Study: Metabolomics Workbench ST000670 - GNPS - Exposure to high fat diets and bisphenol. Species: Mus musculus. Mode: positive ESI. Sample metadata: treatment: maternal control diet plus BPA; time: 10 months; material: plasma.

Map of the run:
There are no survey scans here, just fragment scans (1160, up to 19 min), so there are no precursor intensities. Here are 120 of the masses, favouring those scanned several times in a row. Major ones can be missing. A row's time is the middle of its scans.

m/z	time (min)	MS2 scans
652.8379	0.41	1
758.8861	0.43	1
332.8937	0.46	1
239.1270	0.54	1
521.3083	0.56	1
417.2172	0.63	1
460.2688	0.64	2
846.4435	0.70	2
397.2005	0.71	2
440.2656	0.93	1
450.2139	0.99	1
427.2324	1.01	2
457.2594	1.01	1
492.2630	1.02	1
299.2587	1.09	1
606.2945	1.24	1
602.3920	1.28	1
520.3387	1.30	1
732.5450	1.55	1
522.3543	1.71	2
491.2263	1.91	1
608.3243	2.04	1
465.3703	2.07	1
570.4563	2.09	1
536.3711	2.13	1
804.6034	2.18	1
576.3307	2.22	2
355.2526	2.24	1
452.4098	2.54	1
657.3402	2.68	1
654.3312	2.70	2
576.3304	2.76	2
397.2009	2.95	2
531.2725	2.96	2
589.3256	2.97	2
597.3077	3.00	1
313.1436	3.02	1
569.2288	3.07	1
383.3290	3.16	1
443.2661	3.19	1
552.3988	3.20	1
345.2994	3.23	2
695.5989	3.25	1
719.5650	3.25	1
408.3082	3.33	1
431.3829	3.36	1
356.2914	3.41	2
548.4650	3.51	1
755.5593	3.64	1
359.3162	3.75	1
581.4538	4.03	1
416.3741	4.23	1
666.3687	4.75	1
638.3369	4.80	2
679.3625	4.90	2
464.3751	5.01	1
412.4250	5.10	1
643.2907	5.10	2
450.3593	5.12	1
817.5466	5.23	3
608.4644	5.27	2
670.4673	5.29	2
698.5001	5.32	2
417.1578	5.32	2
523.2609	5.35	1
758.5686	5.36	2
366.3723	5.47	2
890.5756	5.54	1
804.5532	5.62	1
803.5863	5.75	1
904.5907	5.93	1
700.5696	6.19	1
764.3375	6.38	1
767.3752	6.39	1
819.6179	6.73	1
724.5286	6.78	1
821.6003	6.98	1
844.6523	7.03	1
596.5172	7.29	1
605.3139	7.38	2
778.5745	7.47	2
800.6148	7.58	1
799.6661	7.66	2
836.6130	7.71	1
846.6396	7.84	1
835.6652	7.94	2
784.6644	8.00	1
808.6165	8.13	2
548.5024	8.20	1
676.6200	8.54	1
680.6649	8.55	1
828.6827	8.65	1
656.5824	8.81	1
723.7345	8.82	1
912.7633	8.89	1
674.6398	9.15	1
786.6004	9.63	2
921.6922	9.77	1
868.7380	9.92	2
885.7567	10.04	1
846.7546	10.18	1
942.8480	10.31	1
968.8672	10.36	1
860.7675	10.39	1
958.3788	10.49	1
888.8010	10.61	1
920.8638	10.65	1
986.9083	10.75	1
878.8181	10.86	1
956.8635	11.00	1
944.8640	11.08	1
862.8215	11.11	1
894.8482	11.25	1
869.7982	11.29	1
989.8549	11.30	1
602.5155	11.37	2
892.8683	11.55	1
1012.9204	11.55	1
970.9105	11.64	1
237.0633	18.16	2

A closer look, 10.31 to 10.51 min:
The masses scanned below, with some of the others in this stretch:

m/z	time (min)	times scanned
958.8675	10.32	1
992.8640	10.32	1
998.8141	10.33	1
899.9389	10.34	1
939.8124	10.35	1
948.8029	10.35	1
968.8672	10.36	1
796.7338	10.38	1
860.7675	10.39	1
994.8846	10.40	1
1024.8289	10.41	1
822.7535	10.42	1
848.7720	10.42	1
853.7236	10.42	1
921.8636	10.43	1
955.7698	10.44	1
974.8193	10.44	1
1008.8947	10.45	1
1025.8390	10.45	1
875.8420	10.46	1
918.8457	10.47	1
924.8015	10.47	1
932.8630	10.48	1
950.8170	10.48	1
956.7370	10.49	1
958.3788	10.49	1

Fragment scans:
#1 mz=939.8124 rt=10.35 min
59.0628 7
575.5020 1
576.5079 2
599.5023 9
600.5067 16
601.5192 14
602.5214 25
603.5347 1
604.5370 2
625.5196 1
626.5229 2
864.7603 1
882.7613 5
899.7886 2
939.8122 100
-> Ion formula probably C59H107N2O6+. This ion alone may not settle the call.
Peak assignments: 939.8122 C59H107N2O6+ (precursor); 899.7886 C56H103N2O6+ (loss of C3H4); 882.7613 C56H100NO6+ (loss of C3H7N)

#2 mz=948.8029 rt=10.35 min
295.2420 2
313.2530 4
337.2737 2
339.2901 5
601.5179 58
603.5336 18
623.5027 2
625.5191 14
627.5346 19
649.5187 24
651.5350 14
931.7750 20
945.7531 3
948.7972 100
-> triacylglycerol; TG 58:8; C61H102O6; [M+NH4]+. Only the total of carbons and double bonds is known.
Peak assignments: 948.7972 C61H106NO6+ (precursor); 931.7750 C61H103O6+ (loss of NH3); 651.5350 C43H71O4+; 649.5187 C43H69O4+; 627.5346 C41H71O4+; 625.5191 C41H69O4+; 603.5336 C39H71O4+; 601.5179 C39H69O4+; 339.2901 C21H39O3+; 313.2530 C22H33O+

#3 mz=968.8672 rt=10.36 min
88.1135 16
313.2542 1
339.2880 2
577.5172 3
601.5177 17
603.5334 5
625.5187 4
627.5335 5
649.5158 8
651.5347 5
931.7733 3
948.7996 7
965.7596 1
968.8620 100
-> Likely formula C62H110O6 ([M+NH4]+, ion C62H114NO6+).

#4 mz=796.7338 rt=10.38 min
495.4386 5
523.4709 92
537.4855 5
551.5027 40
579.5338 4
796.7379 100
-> triacylglycerol; TG 46:0; C49H94O6; [M+NH4]+. Only the total of carbons and double bonds is known.
Peak assignments: 796.7379 C49H98NO6+ (precursor); 579.5338 C37H71O4+; 551.5027 C35H67O4+; 537.4855 C34H65O4+; 523.4709 C33H63O4+; 495.4386 C31H59O4+

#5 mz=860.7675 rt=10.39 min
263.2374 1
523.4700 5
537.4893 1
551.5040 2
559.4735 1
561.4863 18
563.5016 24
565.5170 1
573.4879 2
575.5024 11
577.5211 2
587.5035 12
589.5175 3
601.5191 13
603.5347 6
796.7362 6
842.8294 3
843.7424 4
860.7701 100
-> Ion formula C54H102NO6+; adduct and structure open. Likely class: Glycerolipids.
Peak assignments: 860.7701 C54H102NO6+ (precursor); 843.7424 C54H99O6+ (loss of NH3); 796.7362 C49H98NO6+ (loss of C5H4); 603.5347 C39H71O4+; 601.5191 C39H69O4+; 589.5175 C38H69O4+; 587.5035 C38H67O4+; 577.5211 C37H69O4+; 575.5024 C37H67O4+; 573.4879 C37H65O4+; 565.5170 C36H69O4+; 563.5016 C36H67O4+; 561.4863 C36H65O4+; 551.5040 C35H67O4+; 523.4700 C33H63O4+

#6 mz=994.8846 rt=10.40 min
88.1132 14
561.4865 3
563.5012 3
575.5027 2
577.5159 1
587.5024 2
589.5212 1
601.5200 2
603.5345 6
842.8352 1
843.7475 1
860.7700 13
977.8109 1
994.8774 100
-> Ion formula probably C64H116NO6+. A better scan would help confirm this.
Peak assignments: 994.8774 C64H116NO6+ (precursor); 860.7700 C54H102NO6+ (loss of C10H14); 843.7475 C54H99O6+ (loss of C10H17N); 603.5345 C39H71O4+; 601.5200 C39H69O4+; 587.5024 C38H67O4+; 577.5159 C37H69O4+; 575.5027 C37H67O4+; 563.5012 C36H67O4+; 561.4865 C36H65O4+

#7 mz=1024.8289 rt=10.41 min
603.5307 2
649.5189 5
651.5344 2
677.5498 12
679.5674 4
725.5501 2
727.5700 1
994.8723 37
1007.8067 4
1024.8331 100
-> Ion formula probably C67H110NO6+.

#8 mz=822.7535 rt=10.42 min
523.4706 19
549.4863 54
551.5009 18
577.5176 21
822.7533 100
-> triacylglycerol; TG 48:1; C51H96O6; [M+NH4]+. Sum composition; the individual chains are not resolved.
Peak assignments: 822.7533 C51H100NO6+ (precursor); 577.5176 C37H69O4+; 551.5009 C35H67O4+; 549.4863 C35H65O4+; 523.4706 C33H63O4+

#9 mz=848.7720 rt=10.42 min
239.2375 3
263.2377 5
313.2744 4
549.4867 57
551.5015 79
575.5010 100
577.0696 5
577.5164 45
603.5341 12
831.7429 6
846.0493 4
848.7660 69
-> [M+NH4]+ of TG 50:2, C53H98O6 (rule-based lipid annotation). Sum composition; the individual chains are not resolved.
Peak assignments: 848.7660 C53H102NO6+ (precursor); 831.7429 C53H99O6+ (loss of NH3); 603.5341 C39H71O4+; 577.5164 C37H69O4+; 575.5010 C37H67O4+; 551.5015 C35H67O4+; 549.4867 C35H65O4+; 263.2377 C18H31O+

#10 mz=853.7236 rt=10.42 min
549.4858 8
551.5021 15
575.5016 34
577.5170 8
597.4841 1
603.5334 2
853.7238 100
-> Comes out with scan 9, and the two masses fit one molecule, C53H98O6, as [M+NH4]+ there and [M+Na]+ here. That would make the ion C53H98NaO6+.
Peak assignments: 853.7238 C53H98NaO6+ (precursor); 597.4841 C37H66NaO4+

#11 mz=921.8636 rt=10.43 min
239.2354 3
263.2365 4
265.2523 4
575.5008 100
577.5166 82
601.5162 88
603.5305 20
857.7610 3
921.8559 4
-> Ion formula probably C62H113O4+.
Peak assignments: 921.8559 C62H113O4+ (precursor); 603.5305 C39H71O4+; 601.5162 C39H69O4+; 577.5166 C37H69O4+; 575.5008 C37H67O4+

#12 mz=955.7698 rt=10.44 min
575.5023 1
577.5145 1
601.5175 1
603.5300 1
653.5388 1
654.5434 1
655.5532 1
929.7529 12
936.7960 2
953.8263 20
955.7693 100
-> Ion formula probably C61H104NaO6+. A better scan would help confirm this.

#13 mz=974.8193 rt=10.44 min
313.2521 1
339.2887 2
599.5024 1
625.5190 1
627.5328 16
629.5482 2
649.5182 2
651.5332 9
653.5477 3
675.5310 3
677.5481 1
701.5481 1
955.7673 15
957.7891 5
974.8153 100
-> Lipid: TG 60:9 (C63H104O6, [M+NH4]+). Sum composition; the individual chains are not resolved.
Peak assignments: 974.8153 C63H108NO6+ (precursor); 957.7891 C63H105O6+ (loss of NH3); 701.5481 C47H73O4+; 675.5310 C45H71O4+; 653.5477 C43H73O4+; 651.5332 C43H71O4+; 649.5182 C43H69O4+; 629.5482 C41H73O4+; 627.5328 C41H71O4+; 625.5190 C41H69O4+; 339.2887 C21H39O3+; 313.2521 C22H33O+

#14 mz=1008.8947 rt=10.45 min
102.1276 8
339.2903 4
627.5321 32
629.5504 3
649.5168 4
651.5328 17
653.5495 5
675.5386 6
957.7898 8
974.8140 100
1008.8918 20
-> Ion formula probably C65H118NO6+. Much of the strong signal is not assigned to this ion.

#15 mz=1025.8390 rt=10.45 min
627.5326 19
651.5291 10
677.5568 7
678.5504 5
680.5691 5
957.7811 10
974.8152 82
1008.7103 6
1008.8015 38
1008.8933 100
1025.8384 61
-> Ion formula probably C67H110NO6+. The selected precursor is its M+1 isotope peak.

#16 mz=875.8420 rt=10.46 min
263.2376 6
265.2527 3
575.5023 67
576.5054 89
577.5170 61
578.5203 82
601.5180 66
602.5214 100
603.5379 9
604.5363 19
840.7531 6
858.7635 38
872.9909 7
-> Ion formula probably C57H111O5+. This ion alone may not settle the call. Much of the strong signal is not assigned to this ion.

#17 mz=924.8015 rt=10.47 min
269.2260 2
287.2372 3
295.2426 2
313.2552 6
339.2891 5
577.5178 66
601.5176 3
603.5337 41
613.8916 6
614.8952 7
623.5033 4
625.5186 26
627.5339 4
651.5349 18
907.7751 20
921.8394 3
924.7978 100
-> Level 3: TG 56:6 | C59H102O6 | [M+NH4]+. Only the total of carbons and double bonds is known.
Peak assignments: 924.7978 C59H106NO6+ (precursor); 907.7751 C59H103O6+ (loss of NH3); 651.5349 C43H71O4+; 627.5339 C41H71O4+; 625.5186 C41H69O4+; 623.5033 C41H67O4+; 603.5337 C39H71O4+; 601.5176 C39H69O4+; 577.5178 C37H69O4+; 339.2891 C21H39O3+; 313.2552 C22H33O+; 287.2372 C20H31O+

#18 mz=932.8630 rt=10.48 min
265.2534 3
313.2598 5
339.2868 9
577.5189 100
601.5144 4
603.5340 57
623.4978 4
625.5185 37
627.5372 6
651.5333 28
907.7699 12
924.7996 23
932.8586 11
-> Likely formula C59H110O6 ([M+NH4]+, ion C59H114NO6+). Likely class: Glycerolipids.
Peak assignments: 932.8586 C59H114NO6+ (precursor); 603.5340 C39H71O4+; 577.5189 C37H69O4+; 339.2868 C21H39O3+

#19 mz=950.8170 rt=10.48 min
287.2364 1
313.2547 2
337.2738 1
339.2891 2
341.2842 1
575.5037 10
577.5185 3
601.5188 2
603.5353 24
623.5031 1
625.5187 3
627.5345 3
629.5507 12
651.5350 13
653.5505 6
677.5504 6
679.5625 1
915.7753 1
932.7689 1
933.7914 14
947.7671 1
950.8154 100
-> triacylglycerol; TG 58:7; C61H104O6; [M+NH4]+. Sum composition; the individual chains are not resolved.
Peak assignments: 950.8154 C61H108NO6+ (precursor); 933.7914 C61H105O6+ (loss of NH3); 915.7753 C61H103O5+ (loss of H2O + NH3); 677.5504 C45H73O4+; 653.5505 C43H73O4+; 651.5350 C43H71O4+; 629.5507 C41H73O4+; 627.5345 C41H71O4+; 625.5187 C41H69O4+; 623.5031 C41H67O4+; 603.5353 C39H71O4+; 601.5188 C39H69O4+; 577.5185 C37H69O4+; 575.5037 C37H67O4+; 339.2891 C21H39O3+; 313.2547 C22H33O+

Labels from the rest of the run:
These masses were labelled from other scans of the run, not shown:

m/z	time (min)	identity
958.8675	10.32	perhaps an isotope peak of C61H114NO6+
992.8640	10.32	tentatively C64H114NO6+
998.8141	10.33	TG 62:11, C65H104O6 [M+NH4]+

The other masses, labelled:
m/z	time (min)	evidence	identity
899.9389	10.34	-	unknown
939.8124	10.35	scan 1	tentatively C59H107N2O6+
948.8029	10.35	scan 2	TG 58:8, C61H102O6 [M+NH4]+
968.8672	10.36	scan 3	probably C62H110O6 [M+NH4]+
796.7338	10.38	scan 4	TG 46:0, C49H94O6 [M+NH4]+
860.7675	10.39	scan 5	C54H102NO6+
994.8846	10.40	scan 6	tentatively C64H116NO6+
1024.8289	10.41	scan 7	tentatively C67H110NO6+
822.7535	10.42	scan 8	TG 48:1, C51H96O6 [M+NH4]+
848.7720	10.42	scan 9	TG 50:2, C53H98O6 [M+NH4]+
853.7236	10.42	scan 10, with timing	probably [M+Na]+ of the molecule that gives 848.7720 (TG 50:2)
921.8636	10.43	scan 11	tentatively C62H113O4+
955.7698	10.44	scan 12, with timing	probably [M+Na]+ of the molecule that gives 950.8170 (TG 58:7)
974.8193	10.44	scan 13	TG 60:9, C63H104O6 [M+NH4]+
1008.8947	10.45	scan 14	tentatively C65H118NO6+ (the spectrum may be mixed)
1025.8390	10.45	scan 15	perhaps an isotope peak of C67H110NO6+
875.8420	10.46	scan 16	tentatively C57H111O5+ (the spectrum may be mixed)
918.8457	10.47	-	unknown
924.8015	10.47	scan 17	TG 56:6, C59H102O6 [M+NH4]+
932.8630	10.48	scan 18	probably C59H110O6 [M+NH4]+
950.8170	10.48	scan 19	TG 58:7, C61H104O6 [M+NH4]+
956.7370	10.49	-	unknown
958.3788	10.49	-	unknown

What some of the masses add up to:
- At 10.42 min, 2 masses probably come from one molecule, TG 50:2 (C53H98O6): 848.7720 [M+NH4]+ and 853.7236 [M+Na]+.
- At 10.48 min, 2 masses probably come from one molecule, TG 58:7 (C61H104O6): 950.8170 [M+NH4]+ and 955.7698 [M+Na]+.